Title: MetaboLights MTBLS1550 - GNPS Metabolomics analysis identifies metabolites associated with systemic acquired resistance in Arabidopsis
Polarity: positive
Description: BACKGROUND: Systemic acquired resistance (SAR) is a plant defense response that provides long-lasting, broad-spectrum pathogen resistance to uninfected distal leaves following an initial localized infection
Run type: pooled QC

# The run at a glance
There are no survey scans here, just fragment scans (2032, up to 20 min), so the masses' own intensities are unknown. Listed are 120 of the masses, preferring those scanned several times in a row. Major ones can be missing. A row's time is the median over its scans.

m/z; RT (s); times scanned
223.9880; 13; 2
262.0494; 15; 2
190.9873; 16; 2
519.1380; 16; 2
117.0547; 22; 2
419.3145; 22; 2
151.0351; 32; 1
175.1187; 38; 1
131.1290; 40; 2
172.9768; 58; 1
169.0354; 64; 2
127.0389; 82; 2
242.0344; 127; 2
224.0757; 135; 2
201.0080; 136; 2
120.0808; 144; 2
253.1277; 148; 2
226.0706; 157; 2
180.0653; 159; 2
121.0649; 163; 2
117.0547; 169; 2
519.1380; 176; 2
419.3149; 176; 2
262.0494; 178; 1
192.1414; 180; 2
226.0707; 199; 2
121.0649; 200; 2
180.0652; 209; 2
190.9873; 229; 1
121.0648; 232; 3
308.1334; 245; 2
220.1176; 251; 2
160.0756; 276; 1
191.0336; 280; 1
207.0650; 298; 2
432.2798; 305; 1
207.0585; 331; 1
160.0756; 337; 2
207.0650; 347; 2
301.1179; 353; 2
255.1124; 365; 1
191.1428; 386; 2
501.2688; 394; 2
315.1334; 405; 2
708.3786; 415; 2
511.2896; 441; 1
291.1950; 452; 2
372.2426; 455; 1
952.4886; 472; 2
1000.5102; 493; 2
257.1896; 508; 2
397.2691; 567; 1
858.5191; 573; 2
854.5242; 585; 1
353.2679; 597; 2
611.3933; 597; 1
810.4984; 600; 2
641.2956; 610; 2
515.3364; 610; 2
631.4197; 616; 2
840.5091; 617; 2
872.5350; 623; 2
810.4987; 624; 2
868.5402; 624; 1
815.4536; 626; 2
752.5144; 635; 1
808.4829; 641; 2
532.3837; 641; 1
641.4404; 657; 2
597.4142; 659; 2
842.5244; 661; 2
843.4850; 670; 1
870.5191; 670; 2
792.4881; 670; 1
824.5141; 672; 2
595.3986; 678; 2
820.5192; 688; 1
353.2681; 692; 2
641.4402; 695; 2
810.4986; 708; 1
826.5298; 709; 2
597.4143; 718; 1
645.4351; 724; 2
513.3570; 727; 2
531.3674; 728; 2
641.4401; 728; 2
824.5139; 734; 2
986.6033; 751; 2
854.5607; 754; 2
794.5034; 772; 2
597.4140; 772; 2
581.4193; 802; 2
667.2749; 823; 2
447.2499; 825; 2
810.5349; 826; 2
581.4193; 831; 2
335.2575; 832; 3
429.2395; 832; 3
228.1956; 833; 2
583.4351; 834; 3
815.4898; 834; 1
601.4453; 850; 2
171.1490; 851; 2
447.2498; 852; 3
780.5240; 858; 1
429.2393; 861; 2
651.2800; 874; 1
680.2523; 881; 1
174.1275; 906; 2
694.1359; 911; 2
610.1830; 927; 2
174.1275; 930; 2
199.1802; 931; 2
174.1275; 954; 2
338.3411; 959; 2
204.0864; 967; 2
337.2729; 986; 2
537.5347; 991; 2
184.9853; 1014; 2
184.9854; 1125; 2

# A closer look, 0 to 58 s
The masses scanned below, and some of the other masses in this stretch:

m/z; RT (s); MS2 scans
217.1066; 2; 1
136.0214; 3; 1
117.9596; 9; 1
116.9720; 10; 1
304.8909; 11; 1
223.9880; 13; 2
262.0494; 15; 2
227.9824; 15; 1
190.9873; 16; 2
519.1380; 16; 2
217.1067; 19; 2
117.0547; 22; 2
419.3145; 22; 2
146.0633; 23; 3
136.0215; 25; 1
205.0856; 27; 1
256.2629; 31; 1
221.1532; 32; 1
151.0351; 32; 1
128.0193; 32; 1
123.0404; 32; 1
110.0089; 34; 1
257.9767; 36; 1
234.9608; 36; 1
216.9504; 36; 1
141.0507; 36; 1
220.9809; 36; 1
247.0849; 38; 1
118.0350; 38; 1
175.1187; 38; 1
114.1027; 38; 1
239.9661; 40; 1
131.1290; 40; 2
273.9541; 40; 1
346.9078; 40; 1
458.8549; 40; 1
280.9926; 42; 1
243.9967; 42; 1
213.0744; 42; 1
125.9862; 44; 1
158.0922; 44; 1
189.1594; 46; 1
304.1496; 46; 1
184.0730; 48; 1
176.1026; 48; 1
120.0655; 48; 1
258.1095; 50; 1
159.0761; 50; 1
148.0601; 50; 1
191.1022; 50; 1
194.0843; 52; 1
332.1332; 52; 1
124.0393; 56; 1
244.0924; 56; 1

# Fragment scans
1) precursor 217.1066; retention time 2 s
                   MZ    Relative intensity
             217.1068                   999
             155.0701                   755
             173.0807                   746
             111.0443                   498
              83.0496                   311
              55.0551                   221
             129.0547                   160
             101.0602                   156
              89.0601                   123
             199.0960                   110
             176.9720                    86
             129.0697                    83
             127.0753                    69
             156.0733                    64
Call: [M+H]+ of C10H16O5; best candidate, uncertain: Lactone G (AA-DEG), O=C1CCCCC(=O)OCCOCCO1.
Ranked candidates for C10H16O5 [M+H]+:
61% Lactone G (AA-DEG), O=C1CCCCC(=O)OCCOCCO1
39% other
Peak formulas, by exact mass:
55.0551 C4H7+
83.0496 C5H7O+
89.0601 C4H9O2+
101.0602 C5H9O2+
111.0443 C6H7O2+
127.0753 C7H11O2+ (loss of C3H6O3)
129.0547 C6H9O3+ (loss of C4H8O2)
155.0701 C8H11O3+ (loss of C2H6O2)
173.0807 C8H13O4+ (loss of C2H4O)
199.0960 C10H15O4+ (loss of H2O)
217.1068 precursor

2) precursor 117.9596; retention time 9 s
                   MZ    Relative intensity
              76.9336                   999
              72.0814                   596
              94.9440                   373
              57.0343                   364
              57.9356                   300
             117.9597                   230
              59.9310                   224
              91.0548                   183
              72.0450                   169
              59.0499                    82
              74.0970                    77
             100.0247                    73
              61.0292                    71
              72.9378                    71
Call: Reads as inorganic or metal-containing ion.

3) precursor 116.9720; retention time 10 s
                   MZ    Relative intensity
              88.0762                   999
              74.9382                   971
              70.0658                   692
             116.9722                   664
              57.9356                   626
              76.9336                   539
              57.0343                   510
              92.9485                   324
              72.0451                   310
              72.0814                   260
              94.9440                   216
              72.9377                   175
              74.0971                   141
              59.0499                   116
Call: No formula scored well. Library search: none.

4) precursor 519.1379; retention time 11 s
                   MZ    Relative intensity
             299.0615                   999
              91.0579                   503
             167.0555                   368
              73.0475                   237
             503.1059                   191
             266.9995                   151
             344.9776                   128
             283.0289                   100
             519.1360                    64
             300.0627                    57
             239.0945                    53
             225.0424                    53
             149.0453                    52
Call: Reads as siloxane background ion.

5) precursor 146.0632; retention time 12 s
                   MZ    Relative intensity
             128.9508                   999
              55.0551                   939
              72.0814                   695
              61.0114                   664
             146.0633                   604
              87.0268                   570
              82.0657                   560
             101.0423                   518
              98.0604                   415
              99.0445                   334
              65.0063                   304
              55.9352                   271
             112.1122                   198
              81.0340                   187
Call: The ion is C6H12NOS+.
Peak formulas, by exact mass:
55.0551 C4H7+ (loss of C2H5NOS)
61.0114 C2H5S+ (loss of C4H7NO)
65.0063 CH5OS+ (loss of C5H7N)
72.0814 C4H10N+ (loss of C2H2OS)
81.0340 C5H5O+
82.0657 C5H8N+ (loss of CH4OS)
87.0268 C4H7S+ (loss of C2H5NO)
98.0604 C5H8NO+ (loss of CH4S)
101.0423 C5H9S+ (loss of CH3NO)
146.0633 precursor

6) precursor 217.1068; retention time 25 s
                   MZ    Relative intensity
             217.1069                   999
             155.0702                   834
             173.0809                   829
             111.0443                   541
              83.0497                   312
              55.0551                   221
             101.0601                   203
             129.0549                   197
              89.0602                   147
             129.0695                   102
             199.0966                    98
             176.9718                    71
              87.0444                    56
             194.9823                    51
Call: The ion is C10H17O5+.
Peak formulas, by exact mass:
55.0551 C4H7+
83.0497 C5H7O+
87.0444 C4H7O2+
89.0602 C4H9O2+
101.0601 C5H9O2+
111.0443 C6H7O2+
129.0549 C6H9O3+ (loss of C4H8O2)
155.0702 C8H11O3+ (loss of C2H6O2)
173.0809 C8H13O4+ (loss of C2H4O)
199.0966 C10H15O4+ (loss of H2O)
217.1069 precursor

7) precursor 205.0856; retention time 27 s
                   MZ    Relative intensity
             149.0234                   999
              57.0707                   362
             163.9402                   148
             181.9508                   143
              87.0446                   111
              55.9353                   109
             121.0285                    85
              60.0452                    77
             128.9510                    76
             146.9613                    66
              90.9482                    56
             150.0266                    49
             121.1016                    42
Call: The ion is C12H13O3+. Class: Benzene and substituted derivatives.
Ranked candidates for C12H14O4 [M+H-H2O]+:
10% Monobutyl phthalate, CCCCOC(=O)c1ccccc1C(=O)O
90% other
Peak formulas, by exact mass:
57.0707 C4H9+
87.0446 C4H7O2+
121.0285 C7H5O2+ (loss of C5H8O)
121.1016 C9H13+ (loss of C3O3)
149.0234 C8H5O3+ (loss of C4H8)

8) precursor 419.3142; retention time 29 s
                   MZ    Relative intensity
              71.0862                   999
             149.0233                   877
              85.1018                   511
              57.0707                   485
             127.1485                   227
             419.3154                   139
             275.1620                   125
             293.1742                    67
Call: Likely formula C26H42O4 ([M+H]+, ion C26H43O4+). Class: Benzene and substituted derivatives.
Peak formulas, by exact mass:
57.0707 C4H9+
71.0862 C5H11+
85.1018 C6H13+
127.1485 C9H19+
149.0233 C8H5O3+
419.3154 precursor

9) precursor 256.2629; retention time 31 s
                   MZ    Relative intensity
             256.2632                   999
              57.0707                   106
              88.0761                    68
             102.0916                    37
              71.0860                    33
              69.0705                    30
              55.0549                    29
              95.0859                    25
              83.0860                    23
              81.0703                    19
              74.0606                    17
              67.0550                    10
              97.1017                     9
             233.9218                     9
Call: [M+H]+ of C16H33NO; probably Palmitamide, CCCCCCCCCCCCCCCC(N)=O or a near isomer. Class: Fatty Acyls.
Ranked candidates for C16H33NO [M+H]+:
42% Palmitamide, CCCCCCCCCCCCCCCC(N)=O
58% other
Peak formulas, by exact mass:
55.0549 C4H7+
57.0707 C4H9+
67.0550 C5H7+
69.0705 C5H9+
71.0860 C5H11+
74.0606 C3H8NO+
81.0703 C6H9+
83.0860 C6H11+
88.0761 C4H10NO+
95.0859 C7H11+
97.1017 C7H13+
102.0916 C5H12NO+
256.2632 precursor

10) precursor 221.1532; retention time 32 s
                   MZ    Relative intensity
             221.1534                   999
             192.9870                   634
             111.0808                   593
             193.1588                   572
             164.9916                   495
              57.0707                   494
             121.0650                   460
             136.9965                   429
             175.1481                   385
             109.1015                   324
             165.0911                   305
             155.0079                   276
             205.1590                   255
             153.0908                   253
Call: The ion is C14H21O2+.
Peak formulas, by exact mass:
57.0707 C4H9+
109.1015 C8H13+
111.0808 C7H11O+
121.0650 C8H9O+
153.0908 C9H13O2+ (loss of C5H8)
165.0911 C10H13O2+ (loss of C4H8)
175.1481 C13H19+ (loss of CH2O2)
193.1588 C13H21O+ (loss of CO)
221.1534 precursor

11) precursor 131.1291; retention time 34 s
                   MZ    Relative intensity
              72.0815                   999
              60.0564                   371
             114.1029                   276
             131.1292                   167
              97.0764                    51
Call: [M+H]+, C5H14N4, C(CCN)CNC(=N)N, Agmatine [level 2] A positional isomer or stereoisomer could give the same spectrum. (Organonitrogen compounds).
Peak formulas, by exact mass:
72.0815 C4H10N+ (piece *CCCCN)
114.1029 C5H12N3+ (loss of NH3)
131.1292 precursor

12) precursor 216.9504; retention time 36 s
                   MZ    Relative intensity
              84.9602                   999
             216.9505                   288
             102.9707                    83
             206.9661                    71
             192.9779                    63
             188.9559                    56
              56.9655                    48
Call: Reads as inorganic or metal-containing ion.

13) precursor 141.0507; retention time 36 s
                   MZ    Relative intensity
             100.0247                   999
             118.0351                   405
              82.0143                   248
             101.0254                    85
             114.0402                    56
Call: Likely magnesium adduct ion: MgC4H9N2O2+. This scan alone may not settle the call.

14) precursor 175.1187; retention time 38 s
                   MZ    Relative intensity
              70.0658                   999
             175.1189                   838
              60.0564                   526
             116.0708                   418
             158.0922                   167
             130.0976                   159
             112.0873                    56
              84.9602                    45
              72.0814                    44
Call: [M+H]+, C6H14N4O2, N=C(N)NCCCC(N)C(=O)O, Arginine [level 2]. Compound class: Organic acids and derivatives / Carboxylic acids and derivatives.
Peak formulas, by exact mass:
70.0658 C4H8N+
72.0814 C4H10N+
112.0873 C5H10N3+ (loss of CH5NO2)
116.0708 C5H10NO2+ (piece *CCCC(N)C(=O)O)
130.0976 C5H12N3O+ (loss of CH3NO)
158.0922 C6H12N3O2+ (loss of NH3)
175.1189 precursor

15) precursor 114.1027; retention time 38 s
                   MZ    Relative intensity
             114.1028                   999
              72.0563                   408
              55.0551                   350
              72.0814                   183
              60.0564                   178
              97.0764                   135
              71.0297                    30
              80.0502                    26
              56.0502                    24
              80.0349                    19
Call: Comes out with scan 11, and together they fit one molecule, C5H14N4, as [M+H]+ there and [M+H-NH3]+ here. The ion is then C5H12N3+.
Ranked candidates for C5H11N3 [M+H]+:
5% 2-but-3-enylguanidine, C=CCCN=C(N)N
5% pyrrolidine-1-carboximidamide, N=C(N)N1CCCC1
3% 4,5,6,7-tetrahydro-1H-1,3-diazepin-2-amine, NC1=NCCCCN1
87% other
Peak formulas, by exact mass:
55.0551 C4H7+ (loss of CH5N3)
56.0502 C3H6N+ (loss of C2H6N2)
72.0814 C4H10N+ (loss of CH2N2)
97.0764 C5H9N2+ (loss of NH3)
114.1028 precursor

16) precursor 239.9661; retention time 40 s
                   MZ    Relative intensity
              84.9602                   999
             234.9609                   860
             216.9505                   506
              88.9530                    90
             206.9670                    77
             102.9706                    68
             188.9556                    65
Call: Reads as inorganic or metal-containing ion.

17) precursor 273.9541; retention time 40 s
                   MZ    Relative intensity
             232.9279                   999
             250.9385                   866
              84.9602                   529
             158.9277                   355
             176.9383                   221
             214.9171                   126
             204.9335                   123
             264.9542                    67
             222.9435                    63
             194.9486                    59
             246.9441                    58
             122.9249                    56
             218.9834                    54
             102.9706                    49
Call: Reads as inorganic or metal-containing ion.

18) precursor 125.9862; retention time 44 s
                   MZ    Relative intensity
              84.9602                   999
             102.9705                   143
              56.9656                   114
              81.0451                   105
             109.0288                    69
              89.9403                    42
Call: Likely calcium adduct ion: CaC3H4NO2+.

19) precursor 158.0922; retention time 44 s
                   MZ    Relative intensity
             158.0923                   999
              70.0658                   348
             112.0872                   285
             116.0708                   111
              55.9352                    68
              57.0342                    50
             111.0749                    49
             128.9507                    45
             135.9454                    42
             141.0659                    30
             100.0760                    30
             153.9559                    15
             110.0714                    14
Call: Likely formula C6H11N3O2 ([M+H]+, ion C6H12N3O2+). Class: Carboxylic acids and derivatives.
Ranked candidates for C6H11N3O2 [M+H]+:
30% 2-amino-5-(cyanoamino)pentanoic acid, N#CNCCCC(N)C(=O)O
23% NC1=NCCCC(C(=O)O)N1
4% 2-amino-2-(propyliminomethylimino)acetic acid, CCCN=CN=C(N)C(=O)O
43% other
Peak formulas, by exact mass:
57.0342 C3H5O+
70.0658 C4H8N+ (loss of C2H4N2O2)
100.0760 C5H10NO+ (loss of CH2N2O)
110.0714 C5H8N3+ (loss of CH4O2)
112.0872 C5H10N3+ (loss of CH2O2)
116.0708 C5H10NO2+ (loss of CH2N2)
141.0659 C6H9N2O2+ (loss of NH3)
158.0923 precursor

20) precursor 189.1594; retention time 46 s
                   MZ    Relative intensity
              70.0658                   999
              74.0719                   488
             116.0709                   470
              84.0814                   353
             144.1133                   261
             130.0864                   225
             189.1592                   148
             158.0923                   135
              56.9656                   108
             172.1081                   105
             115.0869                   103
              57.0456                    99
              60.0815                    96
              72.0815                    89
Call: The ion is C9H21N2O2+. Class: Carboxylic acids and derivatives.
Peak formulas, by exact mass:
57.0456 C2H5N2+
60.0815 C3H10N+
70.0658 C4H8N+
72.0815 C4H10N+
84.0814 C5H10N+
115.0869 C5H11N2O+ (loss of C4H10O)
116.0709 C5H10NO2+ (loss of C4H11N)
130.0864 C6H12NO2+ (loss of C3H9N)
189.1592 precursor

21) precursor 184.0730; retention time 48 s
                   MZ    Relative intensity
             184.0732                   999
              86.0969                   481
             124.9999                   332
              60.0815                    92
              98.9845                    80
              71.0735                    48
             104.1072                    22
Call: C5H15NO4P, seen as [M]+. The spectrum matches Phosphocholine, C[N+](C)(C)CCOP(=O)(O)O (MSI level 2). (Organonitrogen compounds).
Peak formulas, by exact mass:
60.0815 C3H10N+ protonated trimethylamine
86.0969 C5H12N+ (loss of H3PO4)
98.9845 H4O4P+ (loss of C5H11N)
104.1072 C5H14NO+ choline
124.9999 C2H6O4P+ (loss of C3H9N)
184.0732 precursor

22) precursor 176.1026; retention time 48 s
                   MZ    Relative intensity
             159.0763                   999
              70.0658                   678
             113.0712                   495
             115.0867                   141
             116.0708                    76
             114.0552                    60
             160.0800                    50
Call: [M+H]+, C6H13N3O3, C(=O)(O)C(N)CCCNC(N)=O, Citrulline [level 2]. (Organic acids and derivatives / Carboxylic acids and derivatives).
Peak formulas, by exact mass:
70.0658 C4H8N+
113.0712 C5H9N2O+ (loss of CH5NO2)
114.0552 C5H8NO2+ (loss of CH6N2O)
115.0867 C5H11N2O+ (loss of CH3NO2)
116.0708 C5H10NO2+ (piece *CCCC(N)C(=O)O)
159.0763 C6H11N2O3+ (loss of NH3)

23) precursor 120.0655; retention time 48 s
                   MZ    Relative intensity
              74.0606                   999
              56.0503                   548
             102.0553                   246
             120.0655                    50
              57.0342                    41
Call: Likely formula C4H9NO3 ([M+H]+, ion C4H10NO3+). Class: Carboxylic acids and derivatives.
Ranked candidates for C4H9NO3 [M+H]+:
16% threonine, CC(O)C(N)C(=O)O
84% other
Peak formulas, by exact mass:
56.0503 C3H6N+ (loss of CH2O2 + H2O)
57.0342 C3H5O+ (loss of CH5NO2)
74.0606 C3H8NO+ (loss of CH2O2)
102.0553 C4H8NO2+ (loss of H2O)
120.0655 precursor

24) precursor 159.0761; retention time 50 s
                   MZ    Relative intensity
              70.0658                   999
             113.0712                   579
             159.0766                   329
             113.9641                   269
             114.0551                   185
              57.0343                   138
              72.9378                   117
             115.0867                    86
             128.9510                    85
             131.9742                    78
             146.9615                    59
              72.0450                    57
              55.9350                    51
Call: Elutes with scan 22, and the two masses fit one molecule, C6H13N3O3, as [M+H]+ there and [M+H-NH3]+ here. The ion is then C6H11N2O3+.
Peak formulas, by exact mass:
57.0343 C3H5O+
70.0658 C4H8N+ (loss of C2H3NO3)
72.0450 C3H6NO+ (loss of C3H5NO2)
113.0712 C5H9N2O+ (loss of CH2O2)
114.0551 C5H8NO2+ (loss of CH3NO)
115.0867 C5H11N2O+ (loss of CO2)
159.0766 precursor

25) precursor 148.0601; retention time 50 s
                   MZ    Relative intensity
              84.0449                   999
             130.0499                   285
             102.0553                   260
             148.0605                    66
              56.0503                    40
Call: C5H9NO4, seen as [M+H]+. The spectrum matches glutamic acid, NC(CCC(=O)O)C(=O)O (MSI level 2). No standard was run, so an isomer is possible. Class: Carboxylic acids and derivatives.
Peak formulas, by exact mass:
56.0503 C3H6N+ (loss of C2H4O4)
84.0449 C4H6NO+ (loss of CH2O2 + H2O)
102.0553 C4H8NO2+ (loss of CH2O2)
130.0499 C5H8NO3+ (loss of H2O)
148.0605 precursor

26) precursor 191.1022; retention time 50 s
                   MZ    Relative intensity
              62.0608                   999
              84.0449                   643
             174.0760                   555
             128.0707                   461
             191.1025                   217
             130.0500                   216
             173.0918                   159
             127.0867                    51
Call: [M+H]+ of C7H14N2O4; best candidate, uncertain: n5-(2-hydroxyethyl)-l-glutamine, NC(CCC(=O)NCCO)C(=O)O. Class: Carboxylic acids and derivatives.
Ranked candidates for C7H14N2O4 [M+H]+:
65% n5-(2-hydroxyethyl)-l-glutamine, NC(CCC(=O)NCCO)C(=O)O
12% 2-amino-5-(2-aminoethoxy)-5-oxopentanoic acid, NCCOC(=O)CCC(N)C(=O)O
23% other
Peak formulas, by exact mass:
62.0608 C2H8NO+
84.0449 C4H6NO+
127.0867 C6H11N2O+ (loss of CH2O2 + H2O)
128.0707 C6H10NO2+ (loss of CH5NO2)
130.0500 C5H8NO3+ (loss of C2H7NO)
173.0918 C7H13N2O3+ (loss of H2O)
174.0760 C7H12NO4+ (loss of NH3)
191.1025 precursor

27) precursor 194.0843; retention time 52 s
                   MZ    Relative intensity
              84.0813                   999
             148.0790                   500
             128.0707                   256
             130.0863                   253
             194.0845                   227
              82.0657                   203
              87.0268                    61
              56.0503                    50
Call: Likely formula C7H15NO3S ([M+H]+, ion C7H16NO3S+). Class: Carboxylic acids and derivatives.
Peak formulas, by exact mass:
56.0503 C3H6N+
82.0657 C5H8N+
84.0813 C5H10N+
87.0268 C4H7S+
128.0707 C6H10NO2+
130.0863 C6H12NO2+ (loss of CH4OS)
148.0790 C6H14NOS+ (loss of CH2O2)
194.0845 precursor

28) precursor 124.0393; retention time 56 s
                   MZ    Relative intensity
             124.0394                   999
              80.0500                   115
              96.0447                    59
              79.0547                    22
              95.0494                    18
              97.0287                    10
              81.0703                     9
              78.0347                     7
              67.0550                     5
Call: Likely formula C6H5NO2 ([M+H]+, ion C6H6NO2+).
Ranked candidates for C6H5NO2 [M+H]+:
34% nicotinic acid, O=C(O)c1cccnc1
7% Isonicotinic acid, O=C(O)c1ccncc1
59% other
Peak formulas, by exact mass:
78.0347 C5H4N+ (loss of CH2O2)
80.0500 C5H6N+ (loss of CO2)
96.0447 C5H6NO+ (loss of CO)
97.0287 C5H5O2+ (loss of HCN)
124.0394 precursor

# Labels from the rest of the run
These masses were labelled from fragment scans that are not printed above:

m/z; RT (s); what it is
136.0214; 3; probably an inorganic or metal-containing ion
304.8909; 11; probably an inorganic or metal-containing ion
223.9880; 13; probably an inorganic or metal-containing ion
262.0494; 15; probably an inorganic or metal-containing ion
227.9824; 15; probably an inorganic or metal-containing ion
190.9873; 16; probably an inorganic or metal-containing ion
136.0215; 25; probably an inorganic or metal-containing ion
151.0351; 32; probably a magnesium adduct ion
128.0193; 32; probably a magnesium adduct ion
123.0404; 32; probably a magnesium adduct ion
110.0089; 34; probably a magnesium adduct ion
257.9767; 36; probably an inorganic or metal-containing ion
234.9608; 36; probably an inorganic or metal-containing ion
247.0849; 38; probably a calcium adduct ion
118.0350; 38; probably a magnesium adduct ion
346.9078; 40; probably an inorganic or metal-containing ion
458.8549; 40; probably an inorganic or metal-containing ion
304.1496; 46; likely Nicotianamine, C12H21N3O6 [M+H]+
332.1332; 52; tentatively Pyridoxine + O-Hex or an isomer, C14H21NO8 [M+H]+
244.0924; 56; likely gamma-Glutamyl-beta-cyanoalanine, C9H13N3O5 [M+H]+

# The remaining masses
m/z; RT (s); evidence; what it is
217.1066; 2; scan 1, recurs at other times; tentatively Lactone G (AA-DEG), C10H16O5 [M+H]+, usually a lab contaminant (perhaps background, or a peak's tail)
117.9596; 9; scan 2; probably an inorganic or metal-containing ion
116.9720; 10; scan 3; not assigned
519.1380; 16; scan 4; probably a siloxane background ion
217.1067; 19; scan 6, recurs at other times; C10H17O5+ (perhaps background, or a peak's tail)
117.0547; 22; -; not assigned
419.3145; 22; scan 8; probably C26H42O4 [M+H]+
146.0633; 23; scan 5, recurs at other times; C6H12NOS+ (perhaps background, or a peak's tail)
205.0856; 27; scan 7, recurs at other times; C12H13O3+ (perhaps background, or a peak's tail)
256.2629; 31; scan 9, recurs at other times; likely Palmitamide or an isomer, C16H33NO [M+H]+, usually a lab contaminant (perhaps background, or a peak's tail)
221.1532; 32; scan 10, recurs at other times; C14H21O2+ (perhaps background, or a peak's tail)
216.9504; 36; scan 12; probably an inorganic or metal-containing ion
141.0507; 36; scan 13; probably a magnesium adduct ion
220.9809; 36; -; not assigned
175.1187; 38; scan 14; putatively Arginine, C6H14N4O2 [M+H]+
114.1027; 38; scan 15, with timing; probably [M+H-NH3]+ of the molecule that gives 131.1290 (putatively Agmatine)
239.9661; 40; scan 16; probably an inorganic or metal-containing ion
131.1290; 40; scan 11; putatively Agmatine, C5H14N4 [M+H]+
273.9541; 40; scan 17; probably an inorganic or metal-containing ion
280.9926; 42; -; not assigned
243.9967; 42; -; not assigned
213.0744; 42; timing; probably [M+K]+ of the molecule that gives 175.1187 (putatively Arginine)
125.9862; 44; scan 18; probably a calcium adduct ion
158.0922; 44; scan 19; probably C6H11N3O2 [M+H]+
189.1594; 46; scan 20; C9H21N2O2+
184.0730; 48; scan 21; putatively Phosphocholine, C5H15NO4P [M]+
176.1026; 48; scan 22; putatively Citrulline, C6H13N3O3 [M+H]+
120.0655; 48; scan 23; probably C4H9NO3 [M+H]+
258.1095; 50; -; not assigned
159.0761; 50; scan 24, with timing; probably [M+H-NH3]+ of the molecule that gives 176.1026 (putatively Citrulline)
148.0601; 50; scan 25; putatively glutamic acid, C5H9NO4 [M+H]+
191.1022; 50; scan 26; tentatively n5-(2-hydroxyethyl)-l-glutamine, C7H14N2O4 [M+H]+
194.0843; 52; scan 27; probably C7H15NO3S [M+H]+
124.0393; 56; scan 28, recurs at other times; probably C6H5NO2 [M+H]+ (perhaps background, or a peak's tail)

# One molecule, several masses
- At 38 s, 2 masses probably come from one molecule, putatively Arginine (C6H14N4O2): 175.1187 [M+H]+ and 213.0744 [M+K]+.
- At 40 s, 2 masses probably come from one molecule, putatively Agmatine (C5H14N4): 131.1290 [M+H]+ and 114.1027 [M+H-NH3]+.
- At 48 s, 2 masses probably come from one molecule, putatively Citrulline (C6H13N3O3): 176.1026 [M+H]+ and 159.0761 [M+H-NH3]+.